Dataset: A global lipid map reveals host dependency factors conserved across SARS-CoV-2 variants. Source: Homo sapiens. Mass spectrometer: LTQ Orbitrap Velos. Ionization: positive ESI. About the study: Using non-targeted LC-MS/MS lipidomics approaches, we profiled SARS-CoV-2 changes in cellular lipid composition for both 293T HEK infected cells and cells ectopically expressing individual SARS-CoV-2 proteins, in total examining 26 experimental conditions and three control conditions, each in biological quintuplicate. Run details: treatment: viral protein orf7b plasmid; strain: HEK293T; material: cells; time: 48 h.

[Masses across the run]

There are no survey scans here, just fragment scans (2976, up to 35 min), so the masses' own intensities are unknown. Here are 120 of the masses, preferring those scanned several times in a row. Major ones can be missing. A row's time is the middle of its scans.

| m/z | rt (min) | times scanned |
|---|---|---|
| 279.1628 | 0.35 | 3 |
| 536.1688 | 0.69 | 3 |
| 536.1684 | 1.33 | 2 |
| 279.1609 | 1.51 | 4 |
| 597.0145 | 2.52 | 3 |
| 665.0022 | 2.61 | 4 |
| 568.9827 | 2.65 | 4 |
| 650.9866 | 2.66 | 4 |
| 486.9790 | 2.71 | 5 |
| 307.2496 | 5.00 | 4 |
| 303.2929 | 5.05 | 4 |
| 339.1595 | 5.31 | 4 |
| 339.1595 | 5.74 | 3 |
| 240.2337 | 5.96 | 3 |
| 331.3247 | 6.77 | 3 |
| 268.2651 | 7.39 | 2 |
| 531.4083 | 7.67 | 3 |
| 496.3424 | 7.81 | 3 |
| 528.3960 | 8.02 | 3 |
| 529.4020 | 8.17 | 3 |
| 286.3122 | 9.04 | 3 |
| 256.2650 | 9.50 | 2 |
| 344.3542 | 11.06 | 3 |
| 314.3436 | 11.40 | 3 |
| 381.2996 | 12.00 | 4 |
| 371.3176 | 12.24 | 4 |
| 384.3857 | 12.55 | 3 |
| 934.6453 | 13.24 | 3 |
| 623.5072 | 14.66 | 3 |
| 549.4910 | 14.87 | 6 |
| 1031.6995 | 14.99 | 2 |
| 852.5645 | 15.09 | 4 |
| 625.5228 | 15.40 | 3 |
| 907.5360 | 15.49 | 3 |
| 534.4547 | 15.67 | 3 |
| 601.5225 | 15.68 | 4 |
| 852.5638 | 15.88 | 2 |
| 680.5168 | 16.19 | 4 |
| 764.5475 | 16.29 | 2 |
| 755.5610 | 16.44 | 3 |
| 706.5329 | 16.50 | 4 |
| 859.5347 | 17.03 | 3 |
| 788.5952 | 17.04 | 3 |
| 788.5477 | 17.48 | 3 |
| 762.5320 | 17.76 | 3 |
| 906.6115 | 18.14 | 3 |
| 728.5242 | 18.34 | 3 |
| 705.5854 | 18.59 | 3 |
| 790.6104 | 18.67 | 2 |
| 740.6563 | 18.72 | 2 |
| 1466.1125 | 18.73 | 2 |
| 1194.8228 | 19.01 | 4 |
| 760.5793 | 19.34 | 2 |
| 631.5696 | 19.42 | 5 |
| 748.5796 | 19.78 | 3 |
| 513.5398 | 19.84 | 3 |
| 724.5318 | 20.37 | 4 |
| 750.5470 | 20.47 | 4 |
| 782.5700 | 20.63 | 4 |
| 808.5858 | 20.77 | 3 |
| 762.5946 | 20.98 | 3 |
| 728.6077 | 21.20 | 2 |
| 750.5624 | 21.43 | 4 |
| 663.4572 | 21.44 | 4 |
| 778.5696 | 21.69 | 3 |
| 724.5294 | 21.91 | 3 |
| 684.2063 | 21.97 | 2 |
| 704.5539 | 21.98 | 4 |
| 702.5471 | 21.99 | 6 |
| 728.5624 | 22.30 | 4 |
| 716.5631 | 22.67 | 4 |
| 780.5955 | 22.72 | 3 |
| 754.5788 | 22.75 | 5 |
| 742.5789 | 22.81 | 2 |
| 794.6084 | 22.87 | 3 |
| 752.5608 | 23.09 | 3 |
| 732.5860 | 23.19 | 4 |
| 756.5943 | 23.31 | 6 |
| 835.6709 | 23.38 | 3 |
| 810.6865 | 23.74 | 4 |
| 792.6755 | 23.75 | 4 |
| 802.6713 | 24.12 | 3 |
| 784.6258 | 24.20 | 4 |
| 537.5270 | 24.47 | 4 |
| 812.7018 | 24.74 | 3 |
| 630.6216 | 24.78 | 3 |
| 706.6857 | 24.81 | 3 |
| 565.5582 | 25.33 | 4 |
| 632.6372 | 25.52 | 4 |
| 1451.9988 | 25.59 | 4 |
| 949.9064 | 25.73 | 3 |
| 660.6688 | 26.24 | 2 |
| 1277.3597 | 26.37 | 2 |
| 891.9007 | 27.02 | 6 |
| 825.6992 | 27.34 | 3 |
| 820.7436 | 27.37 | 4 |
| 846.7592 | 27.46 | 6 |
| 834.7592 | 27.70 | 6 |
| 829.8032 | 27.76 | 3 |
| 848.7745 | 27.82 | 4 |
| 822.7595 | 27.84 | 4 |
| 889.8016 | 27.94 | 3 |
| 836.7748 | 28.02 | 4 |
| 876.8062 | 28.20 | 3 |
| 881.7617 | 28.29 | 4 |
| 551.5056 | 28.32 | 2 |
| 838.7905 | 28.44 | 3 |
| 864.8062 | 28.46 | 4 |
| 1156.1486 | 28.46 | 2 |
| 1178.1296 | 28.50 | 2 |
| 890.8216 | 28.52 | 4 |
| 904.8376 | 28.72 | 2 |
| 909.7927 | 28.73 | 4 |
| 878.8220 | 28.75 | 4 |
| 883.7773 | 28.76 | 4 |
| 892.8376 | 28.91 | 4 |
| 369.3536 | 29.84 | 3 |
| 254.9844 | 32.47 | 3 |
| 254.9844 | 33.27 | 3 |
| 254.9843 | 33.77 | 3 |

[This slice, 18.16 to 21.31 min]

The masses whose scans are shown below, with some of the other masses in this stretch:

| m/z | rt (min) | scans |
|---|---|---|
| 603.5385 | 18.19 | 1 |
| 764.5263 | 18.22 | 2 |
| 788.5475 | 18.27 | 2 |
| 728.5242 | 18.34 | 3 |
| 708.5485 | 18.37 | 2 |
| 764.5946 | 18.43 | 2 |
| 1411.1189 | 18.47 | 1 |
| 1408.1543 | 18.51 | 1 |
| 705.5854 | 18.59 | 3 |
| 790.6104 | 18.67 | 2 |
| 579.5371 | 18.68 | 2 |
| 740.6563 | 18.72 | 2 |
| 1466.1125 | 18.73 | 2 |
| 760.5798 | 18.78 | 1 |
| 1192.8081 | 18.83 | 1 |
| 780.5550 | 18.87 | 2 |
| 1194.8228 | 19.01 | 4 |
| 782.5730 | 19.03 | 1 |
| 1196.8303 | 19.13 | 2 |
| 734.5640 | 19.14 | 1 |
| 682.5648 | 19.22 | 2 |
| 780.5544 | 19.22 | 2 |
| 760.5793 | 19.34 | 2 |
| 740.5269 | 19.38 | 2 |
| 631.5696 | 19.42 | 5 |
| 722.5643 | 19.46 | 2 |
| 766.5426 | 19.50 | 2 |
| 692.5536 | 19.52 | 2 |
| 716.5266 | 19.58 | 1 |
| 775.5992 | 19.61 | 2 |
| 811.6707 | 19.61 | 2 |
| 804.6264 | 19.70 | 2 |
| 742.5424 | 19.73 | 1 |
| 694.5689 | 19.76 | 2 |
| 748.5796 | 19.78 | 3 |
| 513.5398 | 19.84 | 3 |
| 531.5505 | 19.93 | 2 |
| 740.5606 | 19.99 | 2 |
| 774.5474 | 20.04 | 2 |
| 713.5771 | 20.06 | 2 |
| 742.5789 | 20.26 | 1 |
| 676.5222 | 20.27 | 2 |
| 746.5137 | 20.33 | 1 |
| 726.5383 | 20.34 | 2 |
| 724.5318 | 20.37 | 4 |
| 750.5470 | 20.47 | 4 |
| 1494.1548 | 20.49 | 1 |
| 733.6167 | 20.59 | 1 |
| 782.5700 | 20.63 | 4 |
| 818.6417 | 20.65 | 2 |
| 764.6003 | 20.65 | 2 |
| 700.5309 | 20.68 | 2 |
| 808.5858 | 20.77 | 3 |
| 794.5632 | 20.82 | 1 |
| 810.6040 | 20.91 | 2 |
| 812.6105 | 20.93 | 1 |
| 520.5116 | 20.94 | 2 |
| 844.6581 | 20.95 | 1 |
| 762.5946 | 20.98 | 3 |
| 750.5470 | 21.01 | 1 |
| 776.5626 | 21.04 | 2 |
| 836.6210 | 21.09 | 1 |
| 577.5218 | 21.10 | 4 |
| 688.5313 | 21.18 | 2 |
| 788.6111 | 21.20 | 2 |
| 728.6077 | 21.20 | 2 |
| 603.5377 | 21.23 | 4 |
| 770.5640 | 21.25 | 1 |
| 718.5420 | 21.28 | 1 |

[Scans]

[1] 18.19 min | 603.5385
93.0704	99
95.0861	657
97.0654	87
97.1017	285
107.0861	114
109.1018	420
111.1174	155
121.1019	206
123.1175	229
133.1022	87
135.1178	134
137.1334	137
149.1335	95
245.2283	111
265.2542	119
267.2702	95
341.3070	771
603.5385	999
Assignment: C39H71O4+; most likely C39H72O5 as [M+H-H2O]+. No structure assigned. Confidence 0.89. Likely class: Glycerolipids.
Assigned peaks: 603.5385: C39H71O4+ (precursor); 341.3070: C21H41O3+; 267.2702: C18H35O+; 265.2542: C18H33O+; 245.2283: C18H29+; 149.1335: C11H17+; 137.1334: C10H17+; 135.1178: C10H15+; 133.1022: C10H13+; 123.1175: C9H15+; 121.1019: C9H13+; 111.1174: C8H15+; 109.1018: C8H13+; 107.0861: C8H11+; 97.1017: C7H13+; 97.0654: C6H9O+; 95.0861: C7H11+; 93.0704: C7H9+

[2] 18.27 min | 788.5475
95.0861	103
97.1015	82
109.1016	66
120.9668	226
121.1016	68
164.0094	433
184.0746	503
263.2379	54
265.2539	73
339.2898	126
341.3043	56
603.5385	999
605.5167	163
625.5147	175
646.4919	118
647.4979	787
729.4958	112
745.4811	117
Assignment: C42H79NO10P+; most likely C42H78NO10P as [M+H]+. No structure assigned. Confidence 0.96. Likely class: Glycerophospholipids.
Assigned peaks: 605.5167: C38H69O5+; 603.5385: C39H71O4+; 265.2539: C18H33O+; 263.2379: C18H31O+; 184.0746: C5H15NO4P+; 121.1016: C9H13+; 109.1016: C8H13+; 97.1015: C7H13+; 95.0861: C7H11+

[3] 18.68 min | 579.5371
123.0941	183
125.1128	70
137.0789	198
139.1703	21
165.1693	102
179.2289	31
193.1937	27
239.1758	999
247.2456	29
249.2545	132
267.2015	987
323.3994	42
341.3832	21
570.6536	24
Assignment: The ion is C37H71O4+. This scan alone may not settle the call. Some main peaks are unassigned, so the spectrum may be mixed.

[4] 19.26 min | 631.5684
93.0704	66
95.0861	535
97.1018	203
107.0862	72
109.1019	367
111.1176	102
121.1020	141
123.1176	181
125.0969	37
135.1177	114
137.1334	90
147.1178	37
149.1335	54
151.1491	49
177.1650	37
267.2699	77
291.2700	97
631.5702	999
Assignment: Ion formula probably C41H75O4+.
Assigned peaks: 631.5702: C41H75O4+ (precursor); 291.2700: C20H35O+; 267.2699: C18H35O+; 177.1650: C13H21+; 151.1491: C11H19+; 149.1335: C11H17+; 147.1178: C11H15+; 137.1334: C10H17+; 135.1177: C10H15+; 125.0969: C8H13O+; 123.1176: C9H15+; 121.1020: C9H13+; 111.1176: C8H15+; 109.1019: C8H13+; 107.0862: C8H11+; 97.1018: C7H13+; 95.0861: C7H11+; 93.0704: C7H9+

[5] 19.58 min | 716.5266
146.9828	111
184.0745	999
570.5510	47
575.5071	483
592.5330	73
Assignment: The ion is C39H75NO8P+. Confidence 1.00. Likely class: Glycerophospholipids.
Assigned peaks: 592.5330: C37H70NO4+; 575.5071: C37H67O4+; 184.0745: C5H15NO4P+

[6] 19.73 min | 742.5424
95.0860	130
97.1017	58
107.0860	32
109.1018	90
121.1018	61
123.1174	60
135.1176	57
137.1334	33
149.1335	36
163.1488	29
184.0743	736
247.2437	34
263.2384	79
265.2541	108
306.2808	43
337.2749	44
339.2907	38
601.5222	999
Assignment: The ion is C41H77NO8P+. Confidence 1.00.
Assigned peaks: 601.5222: C39H69O4+; 337.2749: C21H37O3+; 306.2808: C20H36NO+; 265.2541: C18H33O+; 263.2384: C18H31O+; 184.0743: C5H15NO4P+; 135.1176: C10H15+; 123.1174: C9H15+; 121.1018: C9H13+; 109.1018: C8H13+; 97.1017: C7H13+; 95.0860: C7H11+

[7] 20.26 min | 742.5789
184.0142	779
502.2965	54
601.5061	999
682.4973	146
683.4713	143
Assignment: Ion formula probably C42H81NO7P+. This scan alone may not settle the call.

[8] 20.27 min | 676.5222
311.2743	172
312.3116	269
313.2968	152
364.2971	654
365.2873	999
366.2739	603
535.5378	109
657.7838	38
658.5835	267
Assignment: Ion formula probably C37H73NO7P+. What was isolated is the M+2 isotope of that ion.

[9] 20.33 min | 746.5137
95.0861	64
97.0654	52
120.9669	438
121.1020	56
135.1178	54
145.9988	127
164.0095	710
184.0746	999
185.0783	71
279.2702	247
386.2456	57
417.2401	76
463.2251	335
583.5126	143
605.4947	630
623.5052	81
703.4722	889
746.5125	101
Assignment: Ion formula probably C41H74NNaO7P+. Confidence 0.72. Likely class: Glycerophospholipids.
Assigned peaks: 746.5125: C41H74NNaO7P+ (precursor); 703.4722: C39H69NaO7P+ (loss of C2H5N); 583.5126: C39H67O3+; 463.2251: C23H37NaO6P+; 417.2401: C19H39NaO6P+; 386.2456: C18H38NNaO4P+; 279.2702: C19H35O+; 164.0095: C2H8NNaO4P+; 145.9988: C2H6NNaO3P+; 135.1178: C10H15+; 121.1020: C9H13+; 97.0654: C6H9O+; 95.0861: C7H11+

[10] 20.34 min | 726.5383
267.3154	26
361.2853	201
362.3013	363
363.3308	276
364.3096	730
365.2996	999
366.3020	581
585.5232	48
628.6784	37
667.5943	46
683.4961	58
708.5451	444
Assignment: Ion formula probably C41H75NO7P+. What was isolated is the M+2 isotope of that ion.

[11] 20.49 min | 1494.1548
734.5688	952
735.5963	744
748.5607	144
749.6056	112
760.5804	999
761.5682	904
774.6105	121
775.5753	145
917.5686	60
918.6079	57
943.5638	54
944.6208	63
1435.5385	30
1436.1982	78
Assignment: Ion formula probably C80H164N2NaO16P2+. Another ion of the same compound would help confirm this. Some main peaks are unassigned, so the spectrum may be mixed.

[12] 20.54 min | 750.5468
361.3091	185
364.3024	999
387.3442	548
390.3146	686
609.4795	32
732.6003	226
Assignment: Ion formula probably C43H77NO7P+. This scan alone may not settle the call. Confidence 0.77.
Assigned peaks: 390.3146: C21H45NO3P+; 364.3024: C26H38N+

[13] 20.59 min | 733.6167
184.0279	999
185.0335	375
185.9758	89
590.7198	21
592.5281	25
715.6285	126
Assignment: Ion formula probably C41H84N2O6P+. What was isolated is the M+2 isotope of that ion.

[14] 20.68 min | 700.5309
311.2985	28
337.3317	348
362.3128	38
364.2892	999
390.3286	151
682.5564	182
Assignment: The ion is C39H75NO7P+. This scan alone may not settle the call.

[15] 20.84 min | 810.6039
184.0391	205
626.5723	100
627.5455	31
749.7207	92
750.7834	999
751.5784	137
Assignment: The ion is C46H85NO8P+. This scan alone may not settle the call. Some main peaks are unassigned, so the spectrum may be mixed.

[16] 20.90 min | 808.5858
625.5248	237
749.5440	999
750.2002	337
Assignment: Ion formula probably C44H84NNaO8P+. This scan alone may not settle the call.

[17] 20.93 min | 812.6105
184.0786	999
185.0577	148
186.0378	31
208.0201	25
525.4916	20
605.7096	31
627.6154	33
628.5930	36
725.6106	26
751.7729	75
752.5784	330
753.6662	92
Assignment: Ion formula probably C46H85NO8P+. What was isolated is the M+2 isotope of that ion.

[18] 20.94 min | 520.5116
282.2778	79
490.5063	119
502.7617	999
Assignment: Likely inorganic or metal-containing ion. Confidence 0.80.

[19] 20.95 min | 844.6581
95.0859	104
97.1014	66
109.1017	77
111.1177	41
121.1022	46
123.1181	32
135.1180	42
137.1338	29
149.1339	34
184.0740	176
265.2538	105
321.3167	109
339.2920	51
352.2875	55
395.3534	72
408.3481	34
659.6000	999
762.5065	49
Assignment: Small ions: 109.1017 C8H13+, 97.1014 C7H13+, 95.0859 C7H11+. No formula scored well. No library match.

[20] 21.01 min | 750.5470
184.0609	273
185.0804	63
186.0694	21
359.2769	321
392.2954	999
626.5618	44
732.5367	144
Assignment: Ion formula probably C43H77NO7P+. Confidence 0.86. Likely class: Glycerophospholipids.
Assigned peaks: 732.5367: C43H75NO6P+ (loss of H2O); 392.2954: C20H43NO4P+; 184.0609: C8H10NO4+

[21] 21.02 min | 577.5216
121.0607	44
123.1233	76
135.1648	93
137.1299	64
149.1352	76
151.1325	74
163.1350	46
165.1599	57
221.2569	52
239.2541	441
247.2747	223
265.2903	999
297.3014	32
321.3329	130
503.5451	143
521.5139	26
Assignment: Ion formula probably C37H69O4+. Confidence 0.80.
Assigned peaks: 265.2903: C19H37+

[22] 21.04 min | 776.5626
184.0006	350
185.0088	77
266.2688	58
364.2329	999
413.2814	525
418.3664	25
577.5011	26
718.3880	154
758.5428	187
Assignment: A weak lead: PE 40:5, C45H80NO8P, [M+H-H2O]+. Confidence 0.55.
Assigned peaks: 184.0006: C3H7NO6P+

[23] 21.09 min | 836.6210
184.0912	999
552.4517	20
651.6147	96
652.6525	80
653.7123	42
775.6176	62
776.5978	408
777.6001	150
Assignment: Ion formula probably C48H87NO8P+. This scan alone may not settle the call. Some main peaks are unassigned, so the spectrum may be mixed.

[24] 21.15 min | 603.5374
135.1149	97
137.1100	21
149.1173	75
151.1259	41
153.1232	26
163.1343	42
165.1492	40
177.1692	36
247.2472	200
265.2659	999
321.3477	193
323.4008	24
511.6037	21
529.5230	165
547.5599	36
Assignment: Ion formula probably C39H71O4+. Some main peaks are unassigned, so the spectrum may be mixed.

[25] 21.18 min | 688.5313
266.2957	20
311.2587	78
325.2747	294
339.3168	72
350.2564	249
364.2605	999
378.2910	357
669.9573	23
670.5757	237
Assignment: Ion formula probably C38H75NO7P+. This scan alone may not settle the call.

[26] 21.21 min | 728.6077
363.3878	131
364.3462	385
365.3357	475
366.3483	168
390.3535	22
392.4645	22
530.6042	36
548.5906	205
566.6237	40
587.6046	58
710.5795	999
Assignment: Ion formula probably C42H82NO8+. This scan alone may not settle the call. Some main peaks are unassigned, so the spectrum may be mixed.

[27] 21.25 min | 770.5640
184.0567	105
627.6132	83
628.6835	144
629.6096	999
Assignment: Ion formula probably C43H79NO8P+. What was isolated is the M+2 isotope of that ion.

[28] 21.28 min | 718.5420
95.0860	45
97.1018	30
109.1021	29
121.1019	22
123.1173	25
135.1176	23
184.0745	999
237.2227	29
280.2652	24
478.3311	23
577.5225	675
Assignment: The ion is C39H77NO8P+. Confidence 1.00.
Assigned peaks: 577.5225: C37H69O4+; 184.0745: C5H15NO4P+; 95.0860: C7H11+

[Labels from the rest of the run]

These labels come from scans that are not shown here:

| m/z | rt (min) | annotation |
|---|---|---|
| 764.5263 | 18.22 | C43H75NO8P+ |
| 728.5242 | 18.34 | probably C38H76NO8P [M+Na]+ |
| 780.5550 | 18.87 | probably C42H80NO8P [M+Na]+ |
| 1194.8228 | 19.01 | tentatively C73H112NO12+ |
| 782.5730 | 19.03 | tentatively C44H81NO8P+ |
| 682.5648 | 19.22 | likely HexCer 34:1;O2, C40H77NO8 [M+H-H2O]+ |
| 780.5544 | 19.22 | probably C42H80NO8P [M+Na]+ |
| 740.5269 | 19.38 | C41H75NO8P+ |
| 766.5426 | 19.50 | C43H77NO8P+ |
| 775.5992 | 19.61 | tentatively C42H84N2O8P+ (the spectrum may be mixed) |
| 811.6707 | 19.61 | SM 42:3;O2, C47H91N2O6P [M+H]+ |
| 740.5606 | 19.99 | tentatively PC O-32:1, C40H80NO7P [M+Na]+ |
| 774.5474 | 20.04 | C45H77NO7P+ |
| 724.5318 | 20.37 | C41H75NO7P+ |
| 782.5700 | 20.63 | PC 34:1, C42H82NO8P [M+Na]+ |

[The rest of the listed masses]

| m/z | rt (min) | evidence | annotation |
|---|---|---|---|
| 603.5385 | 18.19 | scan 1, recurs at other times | probably C39H72O5 [M+H-H2O]+ (perhaps background, or a peak's tail) |
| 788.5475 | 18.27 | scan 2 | probably C42H78NO10P [M+H]+ |
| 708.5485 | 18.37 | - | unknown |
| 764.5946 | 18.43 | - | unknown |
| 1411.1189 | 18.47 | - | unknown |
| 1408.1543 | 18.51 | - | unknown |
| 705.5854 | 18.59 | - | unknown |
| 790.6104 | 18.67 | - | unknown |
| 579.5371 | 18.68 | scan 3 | probably C37H71O4+ (the spectrum may be mixed) |
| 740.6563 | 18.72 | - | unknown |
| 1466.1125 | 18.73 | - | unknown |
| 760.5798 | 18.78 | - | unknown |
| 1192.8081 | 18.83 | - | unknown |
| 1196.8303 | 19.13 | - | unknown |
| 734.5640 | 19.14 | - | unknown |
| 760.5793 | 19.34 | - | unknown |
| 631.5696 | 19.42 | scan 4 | tentatively C41H75O4+ |
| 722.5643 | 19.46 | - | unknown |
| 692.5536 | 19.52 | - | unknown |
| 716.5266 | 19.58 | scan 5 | C39H75NO8P+ |
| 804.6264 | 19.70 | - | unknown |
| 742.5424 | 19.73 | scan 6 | C41H77NO8P+ |
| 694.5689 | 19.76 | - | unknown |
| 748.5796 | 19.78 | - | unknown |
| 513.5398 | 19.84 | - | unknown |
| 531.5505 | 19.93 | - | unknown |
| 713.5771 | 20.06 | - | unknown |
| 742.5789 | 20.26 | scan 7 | tentatively C42H81NO7P+ |
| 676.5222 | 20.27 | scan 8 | perhaps an isotope peak of C37H73NO7P+ |
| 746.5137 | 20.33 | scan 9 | tentatively C41H74NNaO7P+ |
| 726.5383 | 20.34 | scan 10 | perhaps an isotope peak of C41H75NO7P+ |
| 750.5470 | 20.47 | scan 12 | tentatively C43H77NO7P+ |
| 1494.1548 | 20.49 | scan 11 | tentatively C80H164N2NaO16P2+ (the spectrum may be mixed) |
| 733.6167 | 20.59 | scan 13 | perhaps an isotope peak of C41H84N2O6P+ |
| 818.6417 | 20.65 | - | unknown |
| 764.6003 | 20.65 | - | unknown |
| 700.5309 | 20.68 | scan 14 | probably C39H75NO7P+ |
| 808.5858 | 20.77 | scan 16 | tentatively C44H84NNaO8P+ |
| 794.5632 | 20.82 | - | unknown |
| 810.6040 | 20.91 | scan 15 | probably C46H85NO8P+ (the spectrum may be mixed) |
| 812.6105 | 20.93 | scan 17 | perhaps an isotope peak of C46H85NO8P+ |
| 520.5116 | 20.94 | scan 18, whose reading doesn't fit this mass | unknown |
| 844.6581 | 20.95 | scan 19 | unknown |
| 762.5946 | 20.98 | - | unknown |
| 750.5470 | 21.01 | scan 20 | tentatively C43H77NO7P+ |
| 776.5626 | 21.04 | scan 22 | tentatively PE 40:5, C45H80NO8P [M+H-H2O]+ |
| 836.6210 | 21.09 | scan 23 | tentatively C48H87NO8P+ (the spectrum may be mixed) |
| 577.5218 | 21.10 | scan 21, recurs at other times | tentatively C37H69O4+ (perhaps background, or a peak's tail) |
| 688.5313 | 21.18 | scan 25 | tentatively C38H75NO7P+ |
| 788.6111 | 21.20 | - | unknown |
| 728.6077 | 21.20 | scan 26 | tentatively C42H82NO8+ (the spectrum may be mixed) |
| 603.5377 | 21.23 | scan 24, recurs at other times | tentatively C39H71O4+ (the spectrum may be mixed) (perhaps background, or a peak's tail) |
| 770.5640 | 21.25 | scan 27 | perhaps an isotope peak of C43H79NO8P+ |
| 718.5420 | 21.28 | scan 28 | C39H77NO8P+ |